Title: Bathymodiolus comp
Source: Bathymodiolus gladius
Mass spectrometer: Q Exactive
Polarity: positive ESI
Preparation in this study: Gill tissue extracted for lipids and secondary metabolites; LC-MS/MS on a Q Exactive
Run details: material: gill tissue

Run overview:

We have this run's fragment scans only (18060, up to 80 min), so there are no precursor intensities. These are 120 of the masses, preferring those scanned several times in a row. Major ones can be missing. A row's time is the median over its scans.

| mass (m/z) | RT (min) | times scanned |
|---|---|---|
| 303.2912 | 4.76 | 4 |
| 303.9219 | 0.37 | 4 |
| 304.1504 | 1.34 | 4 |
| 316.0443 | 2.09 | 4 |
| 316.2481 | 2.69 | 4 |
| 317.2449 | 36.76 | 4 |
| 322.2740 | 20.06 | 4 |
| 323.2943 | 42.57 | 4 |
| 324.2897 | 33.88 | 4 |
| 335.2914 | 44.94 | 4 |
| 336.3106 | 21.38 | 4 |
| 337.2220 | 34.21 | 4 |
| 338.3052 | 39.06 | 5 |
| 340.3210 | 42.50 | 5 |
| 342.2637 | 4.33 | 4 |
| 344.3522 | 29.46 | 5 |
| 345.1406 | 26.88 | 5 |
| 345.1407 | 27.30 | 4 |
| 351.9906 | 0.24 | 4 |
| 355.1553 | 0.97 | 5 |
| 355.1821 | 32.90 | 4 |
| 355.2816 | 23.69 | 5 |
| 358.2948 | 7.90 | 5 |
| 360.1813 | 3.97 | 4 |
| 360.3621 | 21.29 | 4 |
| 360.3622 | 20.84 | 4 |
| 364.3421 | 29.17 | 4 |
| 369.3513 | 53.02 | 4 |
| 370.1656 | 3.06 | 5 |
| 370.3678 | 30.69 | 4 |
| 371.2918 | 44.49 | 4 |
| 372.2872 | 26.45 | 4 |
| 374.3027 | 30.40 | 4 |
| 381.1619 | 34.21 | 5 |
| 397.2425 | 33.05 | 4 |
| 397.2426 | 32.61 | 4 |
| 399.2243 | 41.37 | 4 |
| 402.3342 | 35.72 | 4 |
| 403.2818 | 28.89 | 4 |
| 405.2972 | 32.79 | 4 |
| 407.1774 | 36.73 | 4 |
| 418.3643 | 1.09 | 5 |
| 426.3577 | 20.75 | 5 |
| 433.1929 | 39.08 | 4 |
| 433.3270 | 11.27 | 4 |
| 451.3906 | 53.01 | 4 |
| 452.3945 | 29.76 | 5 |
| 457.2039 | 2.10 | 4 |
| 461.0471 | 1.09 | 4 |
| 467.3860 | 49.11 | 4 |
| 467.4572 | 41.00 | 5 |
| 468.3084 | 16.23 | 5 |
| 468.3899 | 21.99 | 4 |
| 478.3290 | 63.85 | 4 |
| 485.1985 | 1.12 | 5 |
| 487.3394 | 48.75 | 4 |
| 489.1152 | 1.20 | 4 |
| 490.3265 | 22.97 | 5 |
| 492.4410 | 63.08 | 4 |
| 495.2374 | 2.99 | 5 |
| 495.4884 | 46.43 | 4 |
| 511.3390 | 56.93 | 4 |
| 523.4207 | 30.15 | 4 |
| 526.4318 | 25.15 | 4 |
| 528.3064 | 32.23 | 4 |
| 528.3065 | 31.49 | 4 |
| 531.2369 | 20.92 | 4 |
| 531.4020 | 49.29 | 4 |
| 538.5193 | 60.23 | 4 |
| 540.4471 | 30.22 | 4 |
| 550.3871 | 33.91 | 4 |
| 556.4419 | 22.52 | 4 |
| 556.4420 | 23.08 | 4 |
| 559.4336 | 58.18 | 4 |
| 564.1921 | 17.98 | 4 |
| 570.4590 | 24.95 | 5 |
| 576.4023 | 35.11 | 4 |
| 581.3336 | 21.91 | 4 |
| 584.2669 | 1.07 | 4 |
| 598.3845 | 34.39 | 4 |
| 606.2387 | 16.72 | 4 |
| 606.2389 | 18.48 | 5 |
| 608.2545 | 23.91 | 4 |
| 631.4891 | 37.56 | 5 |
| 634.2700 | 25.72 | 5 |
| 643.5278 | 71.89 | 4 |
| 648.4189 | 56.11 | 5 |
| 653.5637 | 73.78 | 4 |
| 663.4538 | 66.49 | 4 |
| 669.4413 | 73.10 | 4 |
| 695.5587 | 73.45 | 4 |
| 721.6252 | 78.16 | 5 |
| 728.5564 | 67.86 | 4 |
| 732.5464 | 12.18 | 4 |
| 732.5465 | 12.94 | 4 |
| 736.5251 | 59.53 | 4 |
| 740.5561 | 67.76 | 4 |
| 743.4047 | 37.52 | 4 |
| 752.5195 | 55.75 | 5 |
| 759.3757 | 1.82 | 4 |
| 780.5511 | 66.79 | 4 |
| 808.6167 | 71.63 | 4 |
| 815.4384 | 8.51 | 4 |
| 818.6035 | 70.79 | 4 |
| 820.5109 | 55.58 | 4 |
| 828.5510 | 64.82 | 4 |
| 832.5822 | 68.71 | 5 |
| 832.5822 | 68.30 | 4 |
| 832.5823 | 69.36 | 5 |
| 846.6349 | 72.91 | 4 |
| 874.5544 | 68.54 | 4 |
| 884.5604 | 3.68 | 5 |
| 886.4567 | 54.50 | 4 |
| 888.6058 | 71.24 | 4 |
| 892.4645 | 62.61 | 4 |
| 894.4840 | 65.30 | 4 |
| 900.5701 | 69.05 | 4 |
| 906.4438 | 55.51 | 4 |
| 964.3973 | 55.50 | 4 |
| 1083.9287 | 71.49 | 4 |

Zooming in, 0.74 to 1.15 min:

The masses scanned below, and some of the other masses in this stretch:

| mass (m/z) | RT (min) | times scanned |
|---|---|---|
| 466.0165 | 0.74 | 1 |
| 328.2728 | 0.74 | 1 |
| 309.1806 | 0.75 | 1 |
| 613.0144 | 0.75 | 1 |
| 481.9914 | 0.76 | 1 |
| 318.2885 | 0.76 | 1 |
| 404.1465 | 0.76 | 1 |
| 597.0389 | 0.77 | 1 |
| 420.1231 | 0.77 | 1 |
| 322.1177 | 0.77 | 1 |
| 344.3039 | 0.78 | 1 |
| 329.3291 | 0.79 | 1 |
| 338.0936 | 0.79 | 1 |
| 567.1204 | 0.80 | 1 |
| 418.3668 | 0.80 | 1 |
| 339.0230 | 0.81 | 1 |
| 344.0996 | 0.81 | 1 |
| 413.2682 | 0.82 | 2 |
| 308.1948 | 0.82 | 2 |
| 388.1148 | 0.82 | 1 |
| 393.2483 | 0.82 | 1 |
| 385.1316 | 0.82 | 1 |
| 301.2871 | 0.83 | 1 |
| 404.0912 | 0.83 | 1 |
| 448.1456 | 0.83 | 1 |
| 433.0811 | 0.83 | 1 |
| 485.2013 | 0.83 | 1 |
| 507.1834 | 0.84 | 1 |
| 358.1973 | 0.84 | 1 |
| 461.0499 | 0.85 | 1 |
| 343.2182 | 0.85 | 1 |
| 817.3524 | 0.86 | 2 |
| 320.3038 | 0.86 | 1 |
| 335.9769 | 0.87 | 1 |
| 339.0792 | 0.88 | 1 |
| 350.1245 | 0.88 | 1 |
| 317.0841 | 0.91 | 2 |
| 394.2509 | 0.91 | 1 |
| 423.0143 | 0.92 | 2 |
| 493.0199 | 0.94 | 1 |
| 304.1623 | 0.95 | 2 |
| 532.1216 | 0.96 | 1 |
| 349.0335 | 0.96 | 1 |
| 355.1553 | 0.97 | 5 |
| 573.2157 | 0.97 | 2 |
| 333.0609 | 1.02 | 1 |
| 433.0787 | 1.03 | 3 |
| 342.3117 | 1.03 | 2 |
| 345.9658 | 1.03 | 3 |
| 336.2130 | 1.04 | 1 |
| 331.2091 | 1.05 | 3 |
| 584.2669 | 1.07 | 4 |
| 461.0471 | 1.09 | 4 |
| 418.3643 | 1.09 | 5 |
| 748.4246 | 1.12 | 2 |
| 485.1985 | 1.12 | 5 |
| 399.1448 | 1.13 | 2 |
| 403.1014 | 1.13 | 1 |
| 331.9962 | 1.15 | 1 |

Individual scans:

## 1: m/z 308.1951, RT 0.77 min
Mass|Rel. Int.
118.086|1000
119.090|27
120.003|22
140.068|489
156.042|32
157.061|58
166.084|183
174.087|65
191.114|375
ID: Ion formula probably C16H26N3O3+. Some main peaks are unassigned, so the spectrum may be mixed.

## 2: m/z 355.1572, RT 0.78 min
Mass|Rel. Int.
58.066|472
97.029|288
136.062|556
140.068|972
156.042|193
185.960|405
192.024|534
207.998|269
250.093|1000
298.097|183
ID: By mass alone: 136.062 C5H6N5+, 97.029 C5H5O2+. Commonly read as 136.062 (protonated adenine), though other structures fit.

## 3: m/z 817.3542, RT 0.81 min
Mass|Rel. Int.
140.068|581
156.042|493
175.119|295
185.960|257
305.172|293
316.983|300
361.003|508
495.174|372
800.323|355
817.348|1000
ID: Unassigned.

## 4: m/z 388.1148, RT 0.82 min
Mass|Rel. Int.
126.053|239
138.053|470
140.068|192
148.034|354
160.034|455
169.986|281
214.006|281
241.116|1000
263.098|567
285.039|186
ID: Not annotated.

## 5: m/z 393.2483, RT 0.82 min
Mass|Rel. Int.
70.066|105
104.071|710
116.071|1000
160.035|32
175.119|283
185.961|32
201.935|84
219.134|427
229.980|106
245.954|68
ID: By mass alone: 116.071 C5H10NO2+, 104.071 C4H10NO2+, 70.066 C4H8N+.

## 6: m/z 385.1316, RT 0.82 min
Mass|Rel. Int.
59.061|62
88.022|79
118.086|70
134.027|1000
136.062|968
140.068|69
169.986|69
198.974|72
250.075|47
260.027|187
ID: By mass alone: 136.062 C5H6N5+, 118.086 C5H12NO2+. Commonly read as 136.062 (protonated adenine), though other structures fit.

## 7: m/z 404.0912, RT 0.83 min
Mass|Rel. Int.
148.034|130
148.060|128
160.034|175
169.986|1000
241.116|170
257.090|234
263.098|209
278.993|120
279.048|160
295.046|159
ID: No confident match or formula.

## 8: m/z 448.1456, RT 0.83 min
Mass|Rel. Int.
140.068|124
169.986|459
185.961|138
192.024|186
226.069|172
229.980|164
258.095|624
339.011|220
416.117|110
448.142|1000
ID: No confident match or formula.

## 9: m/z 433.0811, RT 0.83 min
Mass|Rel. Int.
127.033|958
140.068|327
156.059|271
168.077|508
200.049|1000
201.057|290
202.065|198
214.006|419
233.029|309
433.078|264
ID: No annotation.

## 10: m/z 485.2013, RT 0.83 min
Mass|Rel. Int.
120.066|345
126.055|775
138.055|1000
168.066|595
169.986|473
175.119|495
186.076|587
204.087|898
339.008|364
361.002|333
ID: By mass alone: 126.055 C6H8NO2+, 120.066 C4H10NO3+.

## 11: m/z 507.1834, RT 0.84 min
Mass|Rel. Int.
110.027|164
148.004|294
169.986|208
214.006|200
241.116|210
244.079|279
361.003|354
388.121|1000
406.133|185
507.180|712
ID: Unassigned.

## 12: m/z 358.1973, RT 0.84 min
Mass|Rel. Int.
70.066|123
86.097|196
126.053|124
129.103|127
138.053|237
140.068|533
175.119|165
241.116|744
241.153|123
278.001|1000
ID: Ion formula probably C16H28N3O6+.

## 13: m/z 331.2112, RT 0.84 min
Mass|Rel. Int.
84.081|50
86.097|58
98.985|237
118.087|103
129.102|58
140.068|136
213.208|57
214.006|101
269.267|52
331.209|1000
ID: By mass alone: 129.102 C6H13N2O+, 118.087 C5H12NO2+, 86.097 C5H12N+, 84.081 C5H10N+. Commonly read as 86.097 (leucine or isoleucine immonium), 84.081 (lysine or pipecolate immonium), though other structures fit.

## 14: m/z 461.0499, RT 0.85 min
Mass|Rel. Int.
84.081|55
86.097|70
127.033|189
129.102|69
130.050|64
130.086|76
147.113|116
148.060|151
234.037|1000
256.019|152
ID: By mass alone: 147.113 C6H15N2O2+, 130.086 C6H12NO2+, 130.050 C5H8NO3+, 129.102 C6H13N2O+, 86.097 C5H12N+, 84.081 C5H10N+.

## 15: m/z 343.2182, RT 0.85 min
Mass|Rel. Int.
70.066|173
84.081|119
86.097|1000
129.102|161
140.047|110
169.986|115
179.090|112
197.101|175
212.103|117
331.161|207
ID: By mass alone: 129.102 C6H13N2O+, 86.097 C5H12N+, 84.081 C5H10N+, 70.066 C4H8N+. Commonly read as 86.097 (leucine or isoleucine immonium), 70.066 (proline immonium), though other structures fit.

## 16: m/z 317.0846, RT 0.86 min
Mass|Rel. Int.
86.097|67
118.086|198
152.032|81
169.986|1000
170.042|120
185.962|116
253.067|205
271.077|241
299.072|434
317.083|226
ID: By mass alone: 86.097 C5H12N+.

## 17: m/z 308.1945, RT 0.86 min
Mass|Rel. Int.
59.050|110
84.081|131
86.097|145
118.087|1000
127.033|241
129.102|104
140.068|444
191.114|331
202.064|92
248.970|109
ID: By mass alone: 129.102 C6H13N2O+, 118.087 C5H12NO2+, 86.097 C5H12N+, 84.081 C5H10N+.

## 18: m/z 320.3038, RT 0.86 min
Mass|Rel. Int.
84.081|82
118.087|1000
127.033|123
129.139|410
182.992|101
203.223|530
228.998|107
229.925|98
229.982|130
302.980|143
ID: By mass alone: 129.139 C7H17N2+, 118.087 C5H12NO2+, 84.081 C5H10N+.

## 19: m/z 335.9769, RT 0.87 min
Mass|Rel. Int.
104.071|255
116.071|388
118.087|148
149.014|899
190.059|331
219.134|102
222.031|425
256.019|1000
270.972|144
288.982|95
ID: By mass alone: 118.087 C5H12NO2+, 116.071 C5H10NO2+, 104.071 C4H10NO2+.

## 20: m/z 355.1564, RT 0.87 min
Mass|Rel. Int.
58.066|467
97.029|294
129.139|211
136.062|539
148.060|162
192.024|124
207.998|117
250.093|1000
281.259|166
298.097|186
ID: Likely S-Adenosylmethioninamine, C[S+](CCCN)CC1OC(n2cnc3c(N)ncnc32)C(O)C1O (C14H23N6O3S, [M]+). Class: 5'-deoxyribonucleosides.
Ranked candidates for C14H23N6O3S [M]+:
72% S-Adenosylmethioninamine, C[S+](CCCN)CC1OC(n2cnc3c(N)ncnc32)C(O)C1O
28% other
Annotated peaks:
m/z 250.093 C10H12N5O3+ (C4H11NS lost)
m/z 192.024 C10H8O2S+•
m/z 136.062 C5H6N5+ protonated adenine
m/z 129.139 C7H17N2+
m/z 97.029 C5H5O2+
m/z 58.066 C3H8N+

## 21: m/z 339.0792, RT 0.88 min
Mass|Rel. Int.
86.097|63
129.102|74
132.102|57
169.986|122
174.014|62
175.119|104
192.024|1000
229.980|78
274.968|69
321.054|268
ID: Ion formula probably C10H19N4O5S2+. Another ion of the same compound would help confirm this.

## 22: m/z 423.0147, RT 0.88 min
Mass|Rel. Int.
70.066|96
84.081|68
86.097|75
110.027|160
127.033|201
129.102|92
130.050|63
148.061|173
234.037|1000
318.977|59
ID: By mass alone: 130.050 C5H8NO3+, 129.102 C6H13N2O+, 86.097 C5H12N+, 84.081 C5H10N+, 70.066 C4H8N+.

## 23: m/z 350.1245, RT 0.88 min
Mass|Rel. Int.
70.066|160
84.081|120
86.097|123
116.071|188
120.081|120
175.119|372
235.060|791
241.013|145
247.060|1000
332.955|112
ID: By mass alone: 120.081 C8H10N+, 116.071 C5H10NO2+, 86.097 C5H12N+, 84.081 C5H10N+, 70.066 C4H8N+. Commonly read as 70.066 (proline immonium), though other structures fit.

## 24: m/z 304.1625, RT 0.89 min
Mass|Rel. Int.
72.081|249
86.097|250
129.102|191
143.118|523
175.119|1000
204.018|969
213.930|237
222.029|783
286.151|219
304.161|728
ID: Ion formula probably C11H22N5O5+. This scan alone may not settle the call.
Annotated peaks:
m/z 304.161 C11H22N5O5+ (precursor)
m/z 286.151 C11H20N5O4+ (H2O lost)
m/z 175.119 C6H15N4O2+ (C5H7NO3 lost)
m/z 143.118 C7H15N2O+ (C4H7N3O4 lost)
m/z 129.102 C6H13N2O+ (C5H9N3O4 lost)
m/z 86.097 C5H12N+
m/z 72.081 C4H10N+

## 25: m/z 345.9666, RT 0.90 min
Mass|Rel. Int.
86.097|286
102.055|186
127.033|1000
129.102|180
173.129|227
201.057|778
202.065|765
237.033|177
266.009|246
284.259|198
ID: By mass alone: 129.102 C6H13N2O+, 102.055 C4H8NO2+, 86.097 C5H12N+. Commonly read as 86.097 (leucine or isoleucine immonium), though other structures fit.

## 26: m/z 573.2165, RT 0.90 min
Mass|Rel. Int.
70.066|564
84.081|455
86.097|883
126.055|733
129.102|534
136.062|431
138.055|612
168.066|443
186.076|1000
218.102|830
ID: By mass alone: 168.066 C8H10NO3+, 138.055 C7H8NO2+, 136.062 C5H6N5+, 129.102 C6H13N2O+, 126.055 C6H8NO2+, 86.097 C5H12N+, 84.081 C5H10N+. Commonly read as 136.062 (protonated adenine), 86.097 (leucine or isoleucine immonium), 84.081 (lysine or pipecolate immonium), though other structures fit.

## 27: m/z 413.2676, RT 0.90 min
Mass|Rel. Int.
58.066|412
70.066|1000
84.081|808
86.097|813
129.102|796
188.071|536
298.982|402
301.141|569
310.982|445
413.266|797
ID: By mass alone: 129.102 C6H13N2O+, 86.097 C5H12N+, 84.081 C5H10N+, 70.066 C4H8N+. Commonly read as 86.097 (leucine or isoleucine immonium), 84.081 (lysine or pipecolate immonium), 70.066 (proline immonium), though other structures fit. Formula candidates: C18H41N2O6S+ 0.18.

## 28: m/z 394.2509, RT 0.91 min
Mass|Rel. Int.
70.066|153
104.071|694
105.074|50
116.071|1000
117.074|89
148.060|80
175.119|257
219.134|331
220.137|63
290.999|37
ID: By mass alone: 116.071 C5H10NO2+, 104.071 C4H10NO2+, 70.066 C4H8N+. Commonly read as 70.066 (proline immonium), though other structures fit.

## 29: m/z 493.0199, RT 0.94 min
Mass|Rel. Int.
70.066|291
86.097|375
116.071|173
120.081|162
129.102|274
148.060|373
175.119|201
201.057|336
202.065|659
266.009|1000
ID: By mass alone: 129.102 C6H13N2O+, 120.081 C8H10N+, 116.071 C5H10NO2+, 86.097 C5H12N+, 70.066 C4H8N+. Commonly read as 120.081 (phenylalanine immonium), 86.097 (leucine or isoleucine immonium), 70.066 (proline immonium), though other structures fit.

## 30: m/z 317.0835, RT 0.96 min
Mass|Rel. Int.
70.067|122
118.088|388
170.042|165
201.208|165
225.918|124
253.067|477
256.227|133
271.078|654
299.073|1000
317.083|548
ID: Unassigned.

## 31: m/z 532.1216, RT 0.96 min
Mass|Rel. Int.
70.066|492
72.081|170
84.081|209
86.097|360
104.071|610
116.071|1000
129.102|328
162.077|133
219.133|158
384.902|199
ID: By mass alone: 162.077 C6H12NO4+, 129.102 C6H13N2O+, 116.071 C5H10NO2+, 104.071 C4H10NO2+, 86.097 C5H12N+, 84.081 C5H10N+, 72.081 C4H10N+, 70.066 C4H8N+. Commonly read as 86.097 (leucine or isoleucine immonium), 84.081 (lysine or pipecolate immonium), 70.066 (proline immonium), though other structures fit.

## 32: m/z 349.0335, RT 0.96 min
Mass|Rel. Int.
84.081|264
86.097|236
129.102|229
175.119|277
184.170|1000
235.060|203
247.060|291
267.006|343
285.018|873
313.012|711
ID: Losses from the precursor: CH2O2 + H2O to 285.018. By mass alone: 129.102 C6H13N2O+, 86.097 C5H12N+, 84.081 C5H10N+. Commonly read as 86.097 (leucine or isoleucine immonium), 84.081 (lysine or pipecolate immonium), though other structures fit.

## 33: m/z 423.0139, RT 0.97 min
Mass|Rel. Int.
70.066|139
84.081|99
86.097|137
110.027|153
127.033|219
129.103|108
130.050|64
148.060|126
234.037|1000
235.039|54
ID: By mass alone: 130.050 C5H8NO3+, 129.103 C6H13N2O+, 86.097 C5H12N+, 84.081 C5H10N+.

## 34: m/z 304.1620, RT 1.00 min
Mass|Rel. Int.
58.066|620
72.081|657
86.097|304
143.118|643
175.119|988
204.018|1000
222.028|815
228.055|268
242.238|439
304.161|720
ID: C11H22N5O5+; most likely C11H21N5O5 as [M+H]+. No structure assigned. This scan alone may not settle the call.
Ranked candidates for C11H21N5O5 [M+H]+:
32% gamma-Glutamylarginine, N=C(N)NCCCC(NC(=O)CCC(N)C(=O)O)C(=O)O
68% other
Annotated peaks:
m/z 304.161 C11H22N5O5+ (precursor)
m/z 175.119 C6H15N4O2+ (C5H7NO3 lost)
m/z 143.118 C7H15N2O+ (C4H7N3O4 lost)
m/z 86.097 C5H12N+
m/z 72.081 C4H10N+
m/z 58.066 C3H8N+

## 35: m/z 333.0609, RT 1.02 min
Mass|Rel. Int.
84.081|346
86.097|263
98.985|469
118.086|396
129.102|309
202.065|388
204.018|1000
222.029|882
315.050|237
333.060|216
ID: Losses from the precursor: C5H7NO3 to 204.018. By mass alone: 129.102 C6H13N2O+, 118.086 C5H12NO2+, 86.097 C5H12N+, 84.081 C5H10N+. Commonly read as 86.097 (leucine or isoleucine immonium), 84.081 (lysine or pipecolate immonium), though other structures fit.

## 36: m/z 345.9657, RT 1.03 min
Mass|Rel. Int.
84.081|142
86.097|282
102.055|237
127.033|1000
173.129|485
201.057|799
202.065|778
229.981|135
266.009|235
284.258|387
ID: Losses from the precursor: SO3 to 266.009. By mass alone: 102.055 C4H8NO2+, 86.097 C5H12N+, 84.081 C5H10N+. Commonly read as 86.097 (leucine or isoleucine immonium), though other structures fit.

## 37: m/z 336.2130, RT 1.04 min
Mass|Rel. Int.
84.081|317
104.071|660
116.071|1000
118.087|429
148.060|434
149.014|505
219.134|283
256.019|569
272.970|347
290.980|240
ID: By mass alone: 118.087 C5H12NO2+, 116.071 C5H10NO2+, 104.071 C4H10NO2+, 84.081 C5H10N+. Commonly read as 84.081 (lysine or pipecolate immonium), though other structures fit.

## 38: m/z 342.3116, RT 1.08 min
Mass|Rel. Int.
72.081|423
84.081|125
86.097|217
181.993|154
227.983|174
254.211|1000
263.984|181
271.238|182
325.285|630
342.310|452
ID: C19H40N3O2+; most likely C19H39N3O2 as [M+H]+. No structure assigned.
Annotated peaks:
m/z 342.310 C19H40N3O2+ (precursor)
m/z 254.211 C15H28NO2+ (C4H12N2 lost)
m/z 86.097 C5H12N+
m/z 84.081 C5H10N+
m/z 72.081 C4H10N+

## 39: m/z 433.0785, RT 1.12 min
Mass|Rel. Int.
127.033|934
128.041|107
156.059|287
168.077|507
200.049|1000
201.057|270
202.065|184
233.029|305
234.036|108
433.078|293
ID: C14H21N6O4S3+; most likely C14H20N6O4S3 as [M+H]+. No structure assigned.
Ranked candidates for C14H20N6O4S3 [M+H]+:
19% Cn1cnc(SSSc2ncn(C)c2CC(N)C(=O)O)c1CC(N)C(=O)O (in silico)
81% other
Annotated peaks:
m/z 433.078 C14H21N6O4S3+ (precursor)
m/z 202.065 C7H12N3O2S+
m/z 200.049 C7H10N3O2S+
m/z 168.077 C7H10N3O2+
m/z 156.059 C6H10N3S+
m/z 127.033 C5H7N2S+

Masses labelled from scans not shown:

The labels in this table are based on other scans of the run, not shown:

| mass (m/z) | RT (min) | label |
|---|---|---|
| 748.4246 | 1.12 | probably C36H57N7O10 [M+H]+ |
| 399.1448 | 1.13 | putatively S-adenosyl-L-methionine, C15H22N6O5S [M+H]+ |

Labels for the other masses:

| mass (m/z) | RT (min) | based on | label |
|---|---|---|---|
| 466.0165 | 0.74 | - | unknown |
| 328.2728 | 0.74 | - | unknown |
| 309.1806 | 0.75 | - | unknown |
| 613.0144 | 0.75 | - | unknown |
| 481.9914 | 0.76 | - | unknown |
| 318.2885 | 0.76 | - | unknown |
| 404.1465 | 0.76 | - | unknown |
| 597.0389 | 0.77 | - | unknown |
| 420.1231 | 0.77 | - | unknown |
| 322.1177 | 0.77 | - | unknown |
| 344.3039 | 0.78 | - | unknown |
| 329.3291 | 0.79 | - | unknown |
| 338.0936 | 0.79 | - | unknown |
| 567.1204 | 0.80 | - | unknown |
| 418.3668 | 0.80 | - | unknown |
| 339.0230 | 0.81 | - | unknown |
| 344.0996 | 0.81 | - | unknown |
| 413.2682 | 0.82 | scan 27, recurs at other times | unknown (perhaps background, or a peak's tail) |
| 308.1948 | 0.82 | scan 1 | tentatively C16H26N3O3+ (the spectrum may be mixed) |
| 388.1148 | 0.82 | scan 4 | unknown |
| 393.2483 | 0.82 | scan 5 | unknown |
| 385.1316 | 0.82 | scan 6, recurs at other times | unknown (perhaps background, or a peak's tail) |
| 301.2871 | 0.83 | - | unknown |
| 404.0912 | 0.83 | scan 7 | unknown |
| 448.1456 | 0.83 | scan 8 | unknown |
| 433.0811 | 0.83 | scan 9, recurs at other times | unknown (perhaps background, or a peak's tail) |
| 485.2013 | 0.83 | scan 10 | unknown |
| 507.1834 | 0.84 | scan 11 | unknown |
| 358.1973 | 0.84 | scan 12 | tentatively C16H28N3O6+ |
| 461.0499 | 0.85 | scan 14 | unknown |
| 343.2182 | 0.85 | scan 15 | unknown |
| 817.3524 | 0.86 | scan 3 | unknown |
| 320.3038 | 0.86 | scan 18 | unknown |
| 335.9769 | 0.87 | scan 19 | unknown |
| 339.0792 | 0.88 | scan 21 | tentatively C10H19N4O5S2+ |
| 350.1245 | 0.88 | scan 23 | unknown |
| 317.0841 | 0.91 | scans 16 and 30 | unknown |
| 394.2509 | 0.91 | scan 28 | unknown |
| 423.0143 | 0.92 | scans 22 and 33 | unknown |
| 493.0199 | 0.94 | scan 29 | unknown |
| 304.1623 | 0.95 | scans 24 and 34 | probably C11H21N5O5 [M+H]+ |
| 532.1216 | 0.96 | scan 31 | unknown |
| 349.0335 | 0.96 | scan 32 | unknown |
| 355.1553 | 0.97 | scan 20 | likely S-Adenosylmethioninamine, C14H23N6O3S [M]+ |
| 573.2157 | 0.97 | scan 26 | unknown |
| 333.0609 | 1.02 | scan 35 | unknown |
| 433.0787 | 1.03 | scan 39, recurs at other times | probably C14H20N6O4S3 [M+H]+ (perhaps background, or a peak's tail) |
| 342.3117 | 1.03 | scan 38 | probably C19H39N3O2 [M+H]+ |
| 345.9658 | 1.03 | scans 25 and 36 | unknown |
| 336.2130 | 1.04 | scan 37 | unknown |
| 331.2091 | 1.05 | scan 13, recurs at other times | unknown (perhaps background, or a peak's tail) |
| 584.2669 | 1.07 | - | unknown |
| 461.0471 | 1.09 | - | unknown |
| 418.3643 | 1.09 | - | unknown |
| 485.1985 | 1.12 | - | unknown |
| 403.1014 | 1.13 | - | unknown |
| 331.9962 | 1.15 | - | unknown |